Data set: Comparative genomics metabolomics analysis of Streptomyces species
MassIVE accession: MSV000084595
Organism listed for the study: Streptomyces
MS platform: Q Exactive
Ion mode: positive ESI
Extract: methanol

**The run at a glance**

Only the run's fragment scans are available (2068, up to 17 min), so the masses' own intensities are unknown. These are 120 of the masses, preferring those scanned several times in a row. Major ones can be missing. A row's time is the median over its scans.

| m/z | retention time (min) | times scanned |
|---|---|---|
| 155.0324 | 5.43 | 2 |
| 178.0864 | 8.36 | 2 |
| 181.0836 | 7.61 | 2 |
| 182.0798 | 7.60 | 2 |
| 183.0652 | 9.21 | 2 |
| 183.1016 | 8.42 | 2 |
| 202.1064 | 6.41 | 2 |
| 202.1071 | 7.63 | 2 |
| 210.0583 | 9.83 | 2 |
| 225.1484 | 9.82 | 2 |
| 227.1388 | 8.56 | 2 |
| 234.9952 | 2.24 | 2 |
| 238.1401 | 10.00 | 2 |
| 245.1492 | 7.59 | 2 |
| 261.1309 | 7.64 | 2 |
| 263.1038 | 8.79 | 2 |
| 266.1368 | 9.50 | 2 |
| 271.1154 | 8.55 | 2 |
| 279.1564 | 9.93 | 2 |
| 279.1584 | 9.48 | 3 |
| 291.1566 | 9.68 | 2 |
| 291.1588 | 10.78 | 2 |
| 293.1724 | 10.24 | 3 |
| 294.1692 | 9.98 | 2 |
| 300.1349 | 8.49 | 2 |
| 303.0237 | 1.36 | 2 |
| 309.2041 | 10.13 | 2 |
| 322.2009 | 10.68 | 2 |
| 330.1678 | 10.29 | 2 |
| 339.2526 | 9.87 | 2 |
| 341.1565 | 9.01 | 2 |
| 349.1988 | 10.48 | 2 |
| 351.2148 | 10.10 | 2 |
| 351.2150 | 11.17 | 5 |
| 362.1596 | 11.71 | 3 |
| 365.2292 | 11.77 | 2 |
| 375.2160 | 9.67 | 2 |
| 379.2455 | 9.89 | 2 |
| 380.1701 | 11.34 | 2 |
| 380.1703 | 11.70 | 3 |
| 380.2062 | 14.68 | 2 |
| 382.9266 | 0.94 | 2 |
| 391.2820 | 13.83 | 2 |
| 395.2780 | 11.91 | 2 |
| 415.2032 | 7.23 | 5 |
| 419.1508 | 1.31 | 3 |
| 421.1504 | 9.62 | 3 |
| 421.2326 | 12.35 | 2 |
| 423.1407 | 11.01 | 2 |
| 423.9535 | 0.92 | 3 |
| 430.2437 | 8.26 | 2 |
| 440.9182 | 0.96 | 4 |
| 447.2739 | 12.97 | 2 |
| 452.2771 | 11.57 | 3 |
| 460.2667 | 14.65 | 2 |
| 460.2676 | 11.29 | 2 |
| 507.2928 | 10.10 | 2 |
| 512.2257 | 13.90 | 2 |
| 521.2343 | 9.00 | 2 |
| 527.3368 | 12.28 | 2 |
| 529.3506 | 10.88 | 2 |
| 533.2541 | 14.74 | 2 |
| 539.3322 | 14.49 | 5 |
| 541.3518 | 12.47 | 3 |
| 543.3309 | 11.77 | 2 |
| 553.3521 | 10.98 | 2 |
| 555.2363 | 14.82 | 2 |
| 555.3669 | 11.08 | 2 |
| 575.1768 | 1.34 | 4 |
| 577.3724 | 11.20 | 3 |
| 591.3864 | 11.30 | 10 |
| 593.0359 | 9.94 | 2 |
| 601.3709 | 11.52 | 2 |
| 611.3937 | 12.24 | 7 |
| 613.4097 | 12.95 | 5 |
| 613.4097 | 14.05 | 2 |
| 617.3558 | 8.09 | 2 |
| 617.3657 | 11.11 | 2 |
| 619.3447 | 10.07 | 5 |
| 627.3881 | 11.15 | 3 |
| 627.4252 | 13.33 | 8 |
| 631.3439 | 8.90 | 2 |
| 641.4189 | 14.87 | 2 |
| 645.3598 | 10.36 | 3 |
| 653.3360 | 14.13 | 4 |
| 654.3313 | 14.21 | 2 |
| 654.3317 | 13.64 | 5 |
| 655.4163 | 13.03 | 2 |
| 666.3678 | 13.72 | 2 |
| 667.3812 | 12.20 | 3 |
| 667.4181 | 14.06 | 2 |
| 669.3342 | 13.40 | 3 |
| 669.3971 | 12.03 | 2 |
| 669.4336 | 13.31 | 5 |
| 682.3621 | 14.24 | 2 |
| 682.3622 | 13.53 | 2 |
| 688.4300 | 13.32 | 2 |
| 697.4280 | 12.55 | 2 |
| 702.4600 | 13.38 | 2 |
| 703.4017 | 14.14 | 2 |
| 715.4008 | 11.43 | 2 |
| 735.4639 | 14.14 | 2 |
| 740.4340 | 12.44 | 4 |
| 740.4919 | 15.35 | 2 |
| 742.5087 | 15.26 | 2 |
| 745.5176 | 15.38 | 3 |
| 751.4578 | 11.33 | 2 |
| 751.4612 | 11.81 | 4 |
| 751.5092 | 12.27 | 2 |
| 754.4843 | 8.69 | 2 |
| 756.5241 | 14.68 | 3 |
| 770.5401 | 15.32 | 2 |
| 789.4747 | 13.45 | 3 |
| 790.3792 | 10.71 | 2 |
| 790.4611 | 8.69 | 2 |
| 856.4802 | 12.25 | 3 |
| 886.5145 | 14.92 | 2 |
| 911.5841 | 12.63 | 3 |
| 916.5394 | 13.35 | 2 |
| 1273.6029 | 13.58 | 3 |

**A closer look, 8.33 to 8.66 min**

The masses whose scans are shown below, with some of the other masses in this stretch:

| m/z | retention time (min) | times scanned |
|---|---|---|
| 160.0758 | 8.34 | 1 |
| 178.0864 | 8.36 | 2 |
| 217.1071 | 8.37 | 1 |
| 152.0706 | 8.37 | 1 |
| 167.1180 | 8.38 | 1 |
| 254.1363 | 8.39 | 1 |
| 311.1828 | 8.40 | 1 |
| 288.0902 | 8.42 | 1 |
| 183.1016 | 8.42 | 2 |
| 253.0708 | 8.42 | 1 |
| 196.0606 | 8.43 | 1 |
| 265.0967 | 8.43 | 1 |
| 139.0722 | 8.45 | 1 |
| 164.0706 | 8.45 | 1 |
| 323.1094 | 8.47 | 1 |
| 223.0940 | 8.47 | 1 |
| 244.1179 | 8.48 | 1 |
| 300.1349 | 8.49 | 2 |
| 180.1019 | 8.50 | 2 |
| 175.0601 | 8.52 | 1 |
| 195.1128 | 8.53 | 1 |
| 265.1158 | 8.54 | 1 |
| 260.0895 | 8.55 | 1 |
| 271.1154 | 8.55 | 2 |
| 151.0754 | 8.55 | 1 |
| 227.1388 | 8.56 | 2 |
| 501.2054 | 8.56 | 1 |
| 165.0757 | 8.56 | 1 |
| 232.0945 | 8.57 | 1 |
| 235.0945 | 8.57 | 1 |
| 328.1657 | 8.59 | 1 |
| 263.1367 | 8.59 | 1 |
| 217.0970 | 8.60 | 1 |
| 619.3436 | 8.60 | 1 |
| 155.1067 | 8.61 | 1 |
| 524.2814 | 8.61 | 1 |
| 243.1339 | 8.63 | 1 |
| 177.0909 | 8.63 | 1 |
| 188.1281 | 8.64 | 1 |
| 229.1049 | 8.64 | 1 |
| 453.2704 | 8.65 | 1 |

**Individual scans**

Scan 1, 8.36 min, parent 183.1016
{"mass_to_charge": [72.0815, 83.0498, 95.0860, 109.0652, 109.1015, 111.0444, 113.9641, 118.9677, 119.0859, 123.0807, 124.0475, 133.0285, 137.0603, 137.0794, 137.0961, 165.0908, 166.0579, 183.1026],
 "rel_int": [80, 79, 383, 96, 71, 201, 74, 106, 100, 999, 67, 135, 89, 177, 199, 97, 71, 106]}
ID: Likely formula C10H14O3 ([M+H]+, ion C10H15O3+). (p = 0.72).
Peak formulas, by exact mass: m/z 183.1026 precursor; m/z 165.0908 C10H13O2+; m/z 137.0961 C9H13O+; m/z 137.0603 C8H9O2+; m/z 123.0807 C8H11O+; m/z 119.0859 C9H11+; m/z 111.0444 C6H7O2+; m/z 109.1015 C8H13+; m/z 109.0652 C7H9O+; m/z 95.0860 C7H11+; m/z 83.0498 C5H7O+

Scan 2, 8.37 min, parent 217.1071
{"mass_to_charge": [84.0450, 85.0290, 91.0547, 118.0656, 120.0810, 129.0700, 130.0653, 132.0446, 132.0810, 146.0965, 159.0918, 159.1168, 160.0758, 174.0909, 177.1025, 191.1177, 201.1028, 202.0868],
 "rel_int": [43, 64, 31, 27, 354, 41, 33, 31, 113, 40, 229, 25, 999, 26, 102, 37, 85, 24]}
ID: Small ions: 160.0758 C10H10NO+, 159.0918 C10H11N2+, 132.0810 C9H10N+, 120.0810 C8H10N+, 85.0290 C4H5O2+. Often a marker: 159.0918 (tryptophan immonium), 120.0810 (phenylalanine immonium); isomers are possible.

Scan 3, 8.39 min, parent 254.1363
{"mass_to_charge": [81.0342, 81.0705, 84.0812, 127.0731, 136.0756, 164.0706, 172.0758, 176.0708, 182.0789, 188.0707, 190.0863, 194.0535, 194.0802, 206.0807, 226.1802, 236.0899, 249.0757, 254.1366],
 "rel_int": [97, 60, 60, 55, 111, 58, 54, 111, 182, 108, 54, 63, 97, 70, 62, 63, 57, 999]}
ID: Likely formula C11H21NO4 ([M+Na]+, ion C11H21NNaO4+). A better scan would help confirm this. (p = 0.79).
Peak formulas, by exact mass: m/z 254.1366 precursor; m/z 194.0802 C8H13NNaO3+; m/z 182.0789 C7H13NNaO3+; m/z 136.0756 C8H10NO+; m/z 127.0731 C5H12NaO2+; m/z 84.0812 C5H10N+; m/z 81.0705 C6H9+; m/z 81.0342 C5H5O+

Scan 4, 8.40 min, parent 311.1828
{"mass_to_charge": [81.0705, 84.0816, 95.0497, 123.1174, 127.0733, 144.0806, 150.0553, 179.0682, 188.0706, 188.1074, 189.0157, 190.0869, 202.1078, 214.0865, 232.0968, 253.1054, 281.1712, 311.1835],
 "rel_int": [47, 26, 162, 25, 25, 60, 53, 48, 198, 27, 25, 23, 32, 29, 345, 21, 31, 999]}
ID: Small ions: 123.1174 C9H15+, 95.0497 C6H7O+, 81.0705 C6H9+.

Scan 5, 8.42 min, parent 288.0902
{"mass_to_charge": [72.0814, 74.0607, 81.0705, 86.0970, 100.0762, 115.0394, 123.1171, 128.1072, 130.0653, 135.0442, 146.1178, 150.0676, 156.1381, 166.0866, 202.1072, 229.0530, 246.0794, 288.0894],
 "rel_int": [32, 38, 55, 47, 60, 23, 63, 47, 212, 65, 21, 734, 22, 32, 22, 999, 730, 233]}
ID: Best ion formula, uncertain: C12H18NO5S+. A better scan would help confirm this. (p = 0.86).
Peak formulas, by exact mass: m/z 288.0894 precursor; m/z 246.0794 C10H16NO4S+; m/z 229.0530 C10H13O4S+; m/z 150.0676 C9H10O2+•; m/z 135.0442 C8H7O2+; m/z 130.0653 C9H8N+; m/z 128.1072 C7H14NO+; m/z 123.1171 C9H15+; m/z 100.0762 C5H10NO+; m/z 86.0970 C5H12N+; m/z 81.0705 C6H9+

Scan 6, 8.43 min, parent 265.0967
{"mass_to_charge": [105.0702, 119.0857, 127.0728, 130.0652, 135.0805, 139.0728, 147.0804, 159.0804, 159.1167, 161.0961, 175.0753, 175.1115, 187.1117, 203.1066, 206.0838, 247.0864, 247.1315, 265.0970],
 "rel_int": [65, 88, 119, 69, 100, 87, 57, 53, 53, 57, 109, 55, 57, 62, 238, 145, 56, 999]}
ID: Ion formula C16H13N2O2+; adduct and structure open. A better scan would help confirm this.

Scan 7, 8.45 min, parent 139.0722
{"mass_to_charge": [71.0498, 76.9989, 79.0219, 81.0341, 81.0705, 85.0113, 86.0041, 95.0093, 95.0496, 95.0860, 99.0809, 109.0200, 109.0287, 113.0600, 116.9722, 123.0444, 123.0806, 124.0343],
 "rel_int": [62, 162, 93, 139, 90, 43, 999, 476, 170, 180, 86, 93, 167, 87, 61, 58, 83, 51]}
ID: Small ions: 99.0809 C6H11O+, 71.0498 C4H7O+.

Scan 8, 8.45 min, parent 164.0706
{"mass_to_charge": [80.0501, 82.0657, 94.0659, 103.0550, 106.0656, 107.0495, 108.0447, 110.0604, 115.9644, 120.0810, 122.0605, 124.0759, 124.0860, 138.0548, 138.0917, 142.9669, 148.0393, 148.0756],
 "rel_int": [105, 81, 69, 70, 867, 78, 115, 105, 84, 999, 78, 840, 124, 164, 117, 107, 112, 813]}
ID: Best ion formula, uncertain: C9H10NO2+. (p = 0.88).
Peak formulas, by exact mass: m/z 148.0393 C8H6NO2+; m/z 138.0548 C7H8NO2+; m/z 122.0605 C7H8NO+; m/z 120.0810 C8H10N+; m/z 110.0604 C6H8NO+; m/z 108.0447 C6H6NO+; m/z 107.0495 C7H7O+; m/z 106.0656 C7H8N+; m/z 103.0550 C8H7+; m/z 94.0659 C6H8N+; m/z 82.0657 C5H8N+; m/z 80.0501 C5H6N+

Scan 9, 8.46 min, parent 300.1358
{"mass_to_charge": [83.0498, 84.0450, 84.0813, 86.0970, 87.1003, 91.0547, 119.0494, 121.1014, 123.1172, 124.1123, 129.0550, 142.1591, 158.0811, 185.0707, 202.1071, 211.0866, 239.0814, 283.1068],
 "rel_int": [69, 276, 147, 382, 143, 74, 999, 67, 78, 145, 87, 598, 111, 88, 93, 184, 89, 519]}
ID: Small ions: 142.1591 C9H20N+, 129.0550 C6H9O3+, 124.1123 C8H14N+, 123.1172 C9H15+, 121.1014 C9H13+, 91.0547 C7H7+, 86.0970 C5H12N+, 84.0813 C5H10N+, 84.0450 C4H6NO+, 83.0498 C5H7O+. Often a marker: 86.0970 (leucine or isoleucine immonium), 84.0450 (glutamate or glutamine fragment); isomers are possible.

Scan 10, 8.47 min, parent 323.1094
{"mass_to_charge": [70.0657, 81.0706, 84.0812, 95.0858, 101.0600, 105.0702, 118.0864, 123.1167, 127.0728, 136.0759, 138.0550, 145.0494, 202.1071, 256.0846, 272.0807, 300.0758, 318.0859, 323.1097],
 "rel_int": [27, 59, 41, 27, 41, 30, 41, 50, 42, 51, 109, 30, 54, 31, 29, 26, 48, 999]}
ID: Small ions: 123.1167 C9H15+, 118.0864 C5H12NO2+, 105.0702 C8H9+, 101.0600 C5H9O2+, 95.0858 C7H11+, 84.0812 C5H10N+, 81.0706 C6H9+, 70.0657 C4H8N+. Often a marker: 84.0812 (lysine or pipecolate immonium), 70.0657 (proline immonium); isomers are possible.

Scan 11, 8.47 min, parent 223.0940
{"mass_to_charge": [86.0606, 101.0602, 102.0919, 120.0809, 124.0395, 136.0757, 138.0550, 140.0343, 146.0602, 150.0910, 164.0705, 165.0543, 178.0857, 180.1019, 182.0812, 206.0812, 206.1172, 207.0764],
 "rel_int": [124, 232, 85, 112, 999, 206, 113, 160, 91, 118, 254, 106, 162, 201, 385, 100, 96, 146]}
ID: Small ions: 146.0602 C9H8NO+, 120.0809 C8H10N+, 102.0919 C5H12NO+, 101.0602 C5H9O2+, 86.0606 C4H8NO+.

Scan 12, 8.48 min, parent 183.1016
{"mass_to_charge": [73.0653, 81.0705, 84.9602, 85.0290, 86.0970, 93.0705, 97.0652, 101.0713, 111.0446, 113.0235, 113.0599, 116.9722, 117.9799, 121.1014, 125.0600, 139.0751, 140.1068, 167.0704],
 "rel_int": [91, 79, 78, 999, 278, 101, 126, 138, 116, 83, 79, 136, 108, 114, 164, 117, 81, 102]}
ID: Small ions: 125.0600 C7H9O2+, 121.1014 C9H13+, 113.0599 C6H9O2+, 113.0235 C5H5O3+, 111.0446 C6H7O2+, 97.0652 C6H9O+, 93.0705 C7H9+, 85.0290 C4H5O2+, 81.0705 C6H9+, 73.0653 C4H9O+.

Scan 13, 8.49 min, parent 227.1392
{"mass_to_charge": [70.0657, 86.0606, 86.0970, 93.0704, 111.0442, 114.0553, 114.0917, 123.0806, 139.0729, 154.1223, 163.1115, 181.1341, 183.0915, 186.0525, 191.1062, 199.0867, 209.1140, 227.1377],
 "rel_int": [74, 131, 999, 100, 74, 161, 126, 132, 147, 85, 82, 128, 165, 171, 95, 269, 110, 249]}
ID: Best ion formula, uncertain: C11H19N2O3+. (p = 0.61).
Peak formulas, by exact mass: m/z 227.1377 precursor; m/z 181.1341 C10H17N2O+; m/z 154.1223 C9H16NO+; m/z 123.0806 C8H11O+; m/z 114.0917 C6H12NO+; m/z 114.0553 C5H8NO2+; m/z 111.0442 C6H7O2+; m/z 93.0704 C7H9+; m/z 86.0970 C5H12N+; m/z 86.0606 C4H8NO+; m/z 70.0657 C4H8N+

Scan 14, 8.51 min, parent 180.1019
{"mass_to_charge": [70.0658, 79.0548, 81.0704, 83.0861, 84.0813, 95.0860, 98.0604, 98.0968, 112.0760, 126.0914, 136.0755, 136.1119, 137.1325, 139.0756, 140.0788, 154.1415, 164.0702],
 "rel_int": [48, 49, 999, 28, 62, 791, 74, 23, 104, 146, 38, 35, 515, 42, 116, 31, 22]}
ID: Ion formula C10H14NO2+; adduct and structure open. (p = 0.99).
Peak formulas, by exact mass: m/z 139.0756 C8H11O2+; m/z 126.0914 C7H12NO+; m/z 112.0760 C6H10NO+; m/z 98.0604 C5H8NO+; m/z 95.0860 C7H11+; m/z 84.0813 C5H10N+; m/z 81.0704 C6H9+; m/z 79.0548 C6H7+; m/z 70.0658 C4H8N+

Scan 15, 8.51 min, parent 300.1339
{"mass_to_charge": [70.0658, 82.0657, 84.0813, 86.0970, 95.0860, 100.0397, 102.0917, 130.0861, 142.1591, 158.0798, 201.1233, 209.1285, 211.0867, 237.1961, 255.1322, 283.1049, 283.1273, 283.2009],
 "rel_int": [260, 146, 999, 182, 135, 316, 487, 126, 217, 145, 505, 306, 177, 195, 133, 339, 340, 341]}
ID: Best ion formula, uncertain: C16H18N3O3+. This spectrum alone may not be enough to confirm it. (p = 0.67).
Peak formulas, by exact mass: m/z 211.0867 C13H11N2O+; m/z 130.0861 C6H12NO2+; m/z 102.0917 C5H12NO+; m/z 100.0397 C4H6NO2+; m/z 95.0860 C7H11+; m/z 86.0970 C5H12N+; m/z 84.0813 C5H10N+; m/z 82.0657 C5H8N+; m/z 70.0658 C4H8N+
Ranked candidates for C16H17N3O3 [M+H]+: O=C1C2CC3(O)c4ccccc4NC3N2C(=O)C2CCCN12 (24%); other (76%)

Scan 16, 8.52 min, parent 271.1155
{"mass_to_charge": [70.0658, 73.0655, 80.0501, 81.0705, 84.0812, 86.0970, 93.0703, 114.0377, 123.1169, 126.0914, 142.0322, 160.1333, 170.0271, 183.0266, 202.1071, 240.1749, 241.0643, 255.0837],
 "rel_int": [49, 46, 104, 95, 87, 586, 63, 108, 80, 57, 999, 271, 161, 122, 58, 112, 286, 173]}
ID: Small ions: 126.0914 C7H12NO+, 93.0703 C7H9+, 86.0970 C5H12N+, 84.0812 C5H10N+, 81.0705 C6H9+, 80.0501 C5H6N+. Often a marker: 86.0970 (leucine or isoleucine immonium); isomers are possible.

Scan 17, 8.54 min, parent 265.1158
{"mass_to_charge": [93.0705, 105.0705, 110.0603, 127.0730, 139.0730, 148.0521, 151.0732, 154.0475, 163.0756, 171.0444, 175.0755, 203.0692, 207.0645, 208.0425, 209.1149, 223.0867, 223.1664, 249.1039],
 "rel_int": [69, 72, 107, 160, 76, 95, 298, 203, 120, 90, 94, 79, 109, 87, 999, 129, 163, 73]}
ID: Best ion formula, uncertain: C11H18N2NaO4+. (p = 0.60).
Peak formulas, by exact mass: m/z 209.1149 C10H18NaO3+; m/z 203.0692 C10H12NaO3+; m/z 175.0755 C11H11O2+; m/z 163.0756 C10H11O2+; m/z 154.0475 C5H9NNaO3+; m/z 151.0732 C7H12NaO2+; m/z 139.0730 C6H12NaO2+; m/z 127.0730 C5H12NaO2+; m/z 110.0603 C6H8NO+; m/z 105.0705 C8H9+; m/z 93.0705 C7H9+

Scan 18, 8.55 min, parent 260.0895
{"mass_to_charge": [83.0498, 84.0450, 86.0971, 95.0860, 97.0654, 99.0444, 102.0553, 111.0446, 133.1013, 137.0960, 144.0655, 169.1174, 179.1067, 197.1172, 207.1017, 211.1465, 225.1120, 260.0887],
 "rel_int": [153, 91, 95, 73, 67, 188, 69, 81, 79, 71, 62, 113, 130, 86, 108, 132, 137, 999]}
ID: Likely formula C12H15NO4 ([M+Na]+, ion C12H15NNaO4+). Another ion of the same compound would help confirm this. (p = 0.71).
Peak formulas, by exact mass: m/z 260.0887 precursor; m/z 207.1017 C12H15O3+; m/z 179.1067 C11H15O2+; m/z 144.0655 C6H10NO3+; m/z 137.0960 C9H13O+; m/z 133.1013 C10H13+; m/z 111.0446 C6H7O2+; m/z 102.0553 C4H8NO2+; m/z 99.0444 C5H7O2+; m/z 97.0654 C6H9O+; m/z 95.0860 C7H11+; m/z 86.0971 C5H12N+; m/z 84.0450 C4H6NO+; m/z 83.0498 C5H7O+

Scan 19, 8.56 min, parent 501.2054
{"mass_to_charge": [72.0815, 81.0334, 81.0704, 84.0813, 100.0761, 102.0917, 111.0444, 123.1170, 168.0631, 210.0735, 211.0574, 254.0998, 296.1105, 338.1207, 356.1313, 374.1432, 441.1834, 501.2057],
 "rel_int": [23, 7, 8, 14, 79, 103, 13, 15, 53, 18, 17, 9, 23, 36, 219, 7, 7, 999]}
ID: Likely formula C20H34N2O11 ([M+Na]+, ion C20H34N2NaO11+). (p = 0.73).
Peak formulas, by exact mass: m/z 501.2057 precursor; m/z 296.1105 C12H19NNaO6+; m/z 254.0998 C10H17NNaO5+; m/z 210.0735 C8H13NNaO4+; m/z 168.0631 C6H11NNaO3+; m/z 123.1170 C9H15+; m/z 111.0444 C6H7O2+; m/z 102.0917 C5H12NO+; m/z 100.0761 C5H10NO+; m/z 84.0813 C5H10N+; m/z 72.0815 C4H10N+

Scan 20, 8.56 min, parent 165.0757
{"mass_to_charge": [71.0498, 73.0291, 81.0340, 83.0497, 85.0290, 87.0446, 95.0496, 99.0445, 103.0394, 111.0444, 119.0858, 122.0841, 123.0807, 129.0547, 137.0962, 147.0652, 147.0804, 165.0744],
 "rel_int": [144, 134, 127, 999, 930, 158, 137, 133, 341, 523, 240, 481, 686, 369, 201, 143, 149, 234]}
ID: Likely formula C6H12O5 ([M+H]+, ion C6H13O5+). (p = 0.89).
Peak formulas, by exact mass: m/z 165.0744 precursor; m/z 147.0652 C6H11O4+; m/z 129.0547 C6H9O3+; m/z 111.0444 C6H7O2+; m/z 103.0394 C4H7O3+; m/z 99.0445 C5H7O2+; m/z 87.0446 C4H7O2+; m/z 85.0290 C4H5O2+; m/z 83.0497 C5H7O+; m/z 81.0340 C5H5O+; m/z 73.0291 C3H5O2+; m/z 71.0498 C4H7O+
Ranked candidates for C6H12O5 [M+H]+: 2-deoxyglucose, O=CCC(O)C(O)C(O)CO (16%); Rhamnose, CC(O)C(O)C(O)C(O)C=O (6%); other (78%)

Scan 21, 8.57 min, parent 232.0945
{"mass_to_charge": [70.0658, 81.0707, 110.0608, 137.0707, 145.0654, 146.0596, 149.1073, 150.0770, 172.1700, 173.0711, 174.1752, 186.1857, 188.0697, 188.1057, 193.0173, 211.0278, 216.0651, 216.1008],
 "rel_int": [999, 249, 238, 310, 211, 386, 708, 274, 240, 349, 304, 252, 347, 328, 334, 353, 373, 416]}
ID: Best ion formula, uncertain: C11H15NNaO3+. Another ion of the same compound would help confirm this. (p = 0.85).
Peak formulas, by exact mass: m/z 188.1057 C10H15NNaO+; m/z 188.0697 C9H11NNaO2+; m/z 146.0596 C9H8NO+; m/z 145.0654 C10H9O+; m/z 110.0608 C6H8NO+; m/z 81.0707 C6H9+; m/z 70.0658 C4H8N+

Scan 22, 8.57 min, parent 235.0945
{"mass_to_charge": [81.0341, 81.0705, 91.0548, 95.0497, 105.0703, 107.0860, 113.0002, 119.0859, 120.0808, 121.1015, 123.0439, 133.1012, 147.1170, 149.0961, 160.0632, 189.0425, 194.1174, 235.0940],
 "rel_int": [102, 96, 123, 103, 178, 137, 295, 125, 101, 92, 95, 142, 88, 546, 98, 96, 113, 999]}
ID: Losses from the precursor: C2H5NO2 to 160.0632. Small ions: 149.0961 C10H13O+, 133.1012 C10H13+, 121.1015 C9H13+, 119.0859 C9H11+, 107.0860 C8H11+, 105.0703 C8H9+, 95.0497 C6H7O+, 91.0548 C7H7+, 81.0705 C6H9+, 81.0341 C5H5O+. Often a marker: 91.0548 (benzyl or tropylium); isomers are possible.

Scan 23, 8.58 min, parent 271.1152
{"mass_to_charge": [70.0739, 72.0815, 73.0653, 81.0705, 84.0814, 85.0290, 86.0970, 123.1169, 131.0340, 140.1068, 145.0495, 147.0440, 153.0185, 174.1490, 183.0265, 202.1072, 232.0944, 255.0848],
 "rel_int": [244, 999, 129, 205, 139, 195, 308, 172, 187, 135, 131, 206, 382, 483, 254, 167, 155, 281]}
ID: Small ions: 131.0340 C5H7O4+, 86.0970 C5H12N+, 85.0290 C4H5O2+, 84.0814 C5H10N+, 81.0705 C6H9+, 73.0653 C4H9O+. Often a marker: 86.0970 (leucine or isoleucine immonium); isomers are possible.

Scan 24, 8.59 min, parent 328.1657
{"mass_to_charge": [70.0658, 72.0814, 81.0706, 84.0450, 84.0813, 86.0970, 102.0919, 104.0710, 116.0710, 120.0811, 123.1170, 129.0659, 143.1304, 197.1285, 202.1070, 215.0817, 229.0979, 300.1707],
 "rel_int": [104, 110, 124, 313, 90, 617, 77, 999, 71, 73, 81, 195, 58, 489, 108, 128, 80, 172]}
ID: Likely formula C18H21N3O3 ([M+H]+, ion C18H22N3O3+). A better scan would help confirm this. (p = 0.76).
Peak formulas, by exact mass: m/z 300.1707 C17H22N3O2+; m/z 229.0979 C13H13N2O2+; m/z 215.0817 C12H11N2O2+; m/z 197.1285 C10H17N2O2+; m/z 129.0659 C5H9N2O2+; m/z 123.1170 C9H15+; m/z 120.0811 C8H10N+; m/z 116.0710 C5H10NO2+; m/z 104.0710 C4H10NO2+; m/z 102.0919 C5H12NO+; m/z 86.0970 C5H12N+; m/z 84.0813 C5H10N+; m/z 84.0450 C4H6NO+; m/z 81.0706 C6H9+; m/z 72.0814 C4H10N+; m/z 70.0658 C4H8N+

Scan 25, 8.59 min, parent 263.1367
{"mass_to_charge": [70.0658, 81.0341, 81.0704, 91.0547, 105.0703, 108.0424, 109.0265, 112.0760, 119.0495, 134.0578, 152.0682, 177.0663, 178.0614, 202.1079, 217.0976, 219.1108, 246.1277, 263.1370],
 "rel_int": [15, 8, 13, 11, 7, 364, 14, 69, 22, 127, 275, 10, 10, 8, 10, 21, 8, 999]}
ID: Best ion formula, uncertain: C12H20N2NaO3+. (p = 0.70).
Peak formulas, by exact mass: m/z 263.1370 precursor; m/z 219.1108 C10H16N2NaO2+; m/z 152.0682 C6H11NNaO2+; m/z 134.0578 C6H9NNaO+; m/z 119.0495 C8H7O+; m/z 112.0760 C6H10NO+; m/z 108.0424 C4H7NNaO+; m/z 70.0658 C4H8N+
Ranked candidates for C12H20N2O3 [M+Na]+: 1-[1-[1-(2-oxopyrrolidin-1-yl)ethoxy]ethyl]pyrrolidin-2-one, CC(OC(C)N1CCCC1=O)N1CCCC1=O (28%); C=C(C)C(=O)NC(C)OC(C)NC(=O)C(=C)C (7%); other (65%)

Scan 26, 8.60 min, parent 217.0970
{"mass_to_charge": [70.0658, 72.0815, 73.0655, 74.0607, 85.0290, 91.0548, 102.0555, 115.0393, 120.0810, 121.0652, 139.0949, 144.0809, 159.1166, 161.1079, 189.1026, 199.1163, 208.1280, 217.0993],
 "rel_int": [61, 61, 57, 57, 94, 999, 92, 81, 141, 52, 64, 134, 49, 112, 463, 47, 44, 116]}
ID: Tentatively Cyclo-(dehydroAla-Phe), C=C1NC(=O)C(Cc2ccccc2)NC1=O (C12H12N2O2, [M+H]+). (p = 0.56).
Peak formulas, by exact mass: m/z 217.0993 precursor; m/z 189.1026 C11H13N2O+; m/z 161.1079 C10H13N2+; m/z 144.0809 C10H10N+; m/z 121.0652 C8H9O+; m/z 120.0810 C8H10N+; m/z 102.0555 C4H8NO2+; m/z 91.0548 C7H7+; m/z 85.0290 C4H5O2+; m/z 74.0607 C3H8NO+; m/z 73.0655 C4H9O+; m/z 70.0658 C4H8N+
Ranked candidates for C12H12N2O2 [M+H]+: Cyclo-(dehydroAla-Phe), C=C1NC(=O)C(Cc2ccccc2)NC1=O (56%); other (44%)

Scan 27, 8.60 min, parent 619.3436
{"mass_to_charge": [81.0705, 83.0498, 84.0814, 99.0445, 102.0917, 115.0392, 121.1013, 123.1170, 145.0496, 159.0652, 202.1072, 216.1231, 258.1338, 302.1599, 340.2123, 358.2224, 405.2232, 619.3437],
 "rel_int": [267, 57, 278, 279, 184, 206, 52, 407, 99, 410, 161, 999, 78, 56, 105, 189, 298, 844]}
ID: Small ions: 123.1170 C9H15+, 121.1013 C9H13+, 115.0392 C5H7O3+, 102.0917 C5H12NO+, 99.0445 C5H7O2+, 84.0814 C5H10N+, 83.0498 C5H7O+, 81.0705 C6H9+. Often a marker: 84.0814 (lysine or pipecolate immonium); isomers are possible.

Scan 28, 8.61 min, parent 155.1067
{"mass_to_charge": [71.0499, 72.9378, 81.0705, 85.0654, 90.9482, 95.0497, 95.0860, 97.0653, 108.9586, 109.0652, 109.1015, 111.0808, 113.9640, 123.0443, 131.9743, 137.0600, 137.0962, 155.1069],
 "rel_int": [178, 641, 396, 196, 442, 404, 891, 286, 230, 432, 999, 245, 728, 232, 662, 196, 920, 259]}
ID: Losses from the precursor: H2O to 137.0962, CH2O2 to 109.1015, C2H6O to 109.0652, C2H4O2 to 95.0860. Small ions: 137.0962 C9H13O+, 111.0808 C7H11O+, 109.1015 C8H13+, 109.0652 C7H9O+, 97.0653 C6H9O+, 95.0860 C7H11+, 95.0497 C6H7O+, 85.0654 C5H9O+, 81.0705 C6H9+.

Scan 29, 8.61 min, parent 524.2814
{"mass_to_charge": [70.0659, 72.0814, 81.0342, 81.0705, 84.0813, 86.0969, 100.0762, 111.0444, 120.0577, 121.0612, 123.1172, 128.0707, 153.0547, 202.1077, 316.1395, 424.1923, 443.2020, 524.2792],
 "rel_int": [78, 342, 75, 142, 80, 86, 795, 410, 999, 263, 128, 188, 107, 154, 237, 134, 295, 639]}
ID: Small ions: 153.0547 C8H9O3+, 128.0707 C6H10NO2+, 123.1172 C9H15+, 111.0444 C6H7O2+, 100.0762 C5H10NO+, 86.0969 C5H12N+, 84.0813 C5H10N+, 81.0705 C6H9+, 81.0342 C5H5O+, 72.0814 C4H10N+.

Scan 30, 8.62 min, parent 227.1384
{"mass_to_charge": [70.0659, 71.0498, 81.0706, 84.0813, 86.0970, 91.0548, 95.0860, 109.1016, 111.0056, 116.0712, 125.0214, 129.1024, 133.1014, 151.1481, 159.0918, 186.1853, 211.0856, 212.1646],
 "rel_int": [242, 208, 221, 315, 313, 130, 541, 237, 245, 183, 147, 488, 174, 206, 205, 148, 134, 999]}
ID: Best ion formula, uncertain: C11H19N2O3+. A better scan would help confirm this. (p = 0.53).
Peak formulas, by exact mass: m/z 159.0918 C10H11N2+; m/z 133.1014 C10H13+; m/z 129.1024 C6H13N2O+; m/z 116.0712 C5H10NO2+; m/z 109.1016 C8H13+; m/z 95.0860 C7H11+; m/z 91.0548 C7H7+; m/z 86.0970 C5H12N+; m/z 84.0813 C5H10N+; m/z 81.0706 C6H9+; m/z 71.0498 C4H7O+; m/z 70.0659 C4H8N+

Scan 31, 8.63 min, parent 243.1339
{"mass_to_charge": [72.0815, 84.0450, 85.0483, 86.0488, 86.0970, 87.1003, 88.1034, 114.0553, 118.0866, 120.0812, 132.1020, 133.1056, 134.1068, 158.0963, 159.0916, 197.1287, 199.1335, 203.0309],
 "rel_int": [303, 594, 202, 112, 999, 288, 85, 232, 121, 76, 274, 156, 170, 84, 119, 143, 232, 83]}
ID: Likely formula C11H18N2O4 ([M+H]+, ion C11H19N2O4+). (p = 0.88). Class: Carboxylic acids and derivatives.
Peak formulas, by exact mass: m/z 197.1287 C10H17N2O2+; m/z 159.0916 C10H11N2+; m/z 132.1020 C6H14NO2+; m/z 120.0812 C8H10N+; m/z 118.0866 C5H12NO2+; m/z 114.0553 C5H8NO2+; m/z 86.0970 C5H12N+; m/z 84.0450 C4H6NO+; m/z 72.0815 C4H10N+

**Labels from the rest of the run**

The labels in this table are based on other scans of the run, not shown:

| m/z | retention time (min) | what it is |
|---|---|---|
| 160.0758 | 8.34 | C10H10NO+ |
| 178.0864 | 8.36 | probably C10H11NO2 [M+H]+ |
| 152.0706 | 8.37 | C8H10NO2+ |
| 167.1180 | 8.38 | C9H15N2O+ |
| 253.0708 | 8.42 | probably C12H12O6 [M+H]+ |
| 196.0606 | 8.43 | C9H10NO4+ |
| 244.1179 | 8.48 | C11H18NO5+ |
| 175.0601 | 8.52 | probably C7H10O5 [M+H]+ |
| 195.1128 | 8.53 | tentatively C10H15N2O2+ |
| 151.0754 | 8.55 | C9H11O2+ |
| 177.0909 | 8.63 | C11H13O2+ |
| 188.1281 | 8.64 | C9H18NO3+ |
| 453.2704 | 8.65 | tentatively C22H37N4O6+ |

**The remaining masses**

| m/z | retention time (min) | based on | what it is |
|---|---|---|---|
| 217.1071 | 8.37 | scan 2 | unassigned |
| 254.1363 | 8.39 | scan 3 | probably C11H21NO4 [M+Na]+ |
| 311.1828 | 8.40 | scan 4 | unassigned |
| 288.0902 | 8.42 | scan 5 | tentatively C12H18NO5S+ |
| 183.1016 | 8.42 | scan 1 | probably C10H14O3 [M+H]+ |
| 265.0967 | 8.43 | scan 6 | probably C16H13N2O2+ |
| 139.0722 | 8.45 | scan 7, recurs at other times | unassigned (perhaps background, or a peak's tail) |
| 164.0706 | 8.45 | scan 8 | tentatively C9H10NO2+ |
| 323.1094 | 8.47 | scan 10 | unassigned |
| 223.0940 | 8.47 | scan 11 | unassigned |
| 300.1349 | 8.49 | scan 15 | tentatively C16H18N3O3+ |
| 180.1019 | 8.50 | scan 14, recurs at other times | C10H14NO2+ (perhaps background, or a peak's tail) |
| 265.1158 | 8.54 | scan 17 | tentatively C11H18N2NaO4+ |
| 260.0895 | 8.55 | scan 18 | probably C12H15NO4 [M+Na]+ |
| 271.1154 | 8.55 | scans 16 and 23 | unassigned |
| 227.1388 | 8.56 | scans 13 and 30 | tentatively C11H19N2O3+ |
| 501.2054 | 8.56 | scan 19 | probably C20H34N2O11 [M+Na]+ |
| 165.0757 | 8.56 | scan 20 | probably C6H12O5 [M+H]+ |
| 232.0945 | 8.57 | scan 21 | tentatively C11H15NNaO3+ |
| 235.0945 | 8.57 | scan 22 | unassigned |
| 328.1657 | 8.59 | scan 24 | probably C18H21N3O3 [M+H]+ |
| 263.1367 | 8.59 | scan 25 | tentatively C12H20N2NaO3+ |
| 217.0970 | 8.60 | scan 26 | tentatively Cyclo-(dehydroAla-Phe), C12H12N2O2 [M+H]+ |
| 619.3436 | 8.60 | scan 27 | unassigned |
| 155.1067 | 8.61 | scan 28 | unassigned |
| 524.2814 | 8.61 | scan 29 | unassigned |
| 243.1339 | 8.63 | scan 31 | probably C11H18N2O4 [M+H]+ |
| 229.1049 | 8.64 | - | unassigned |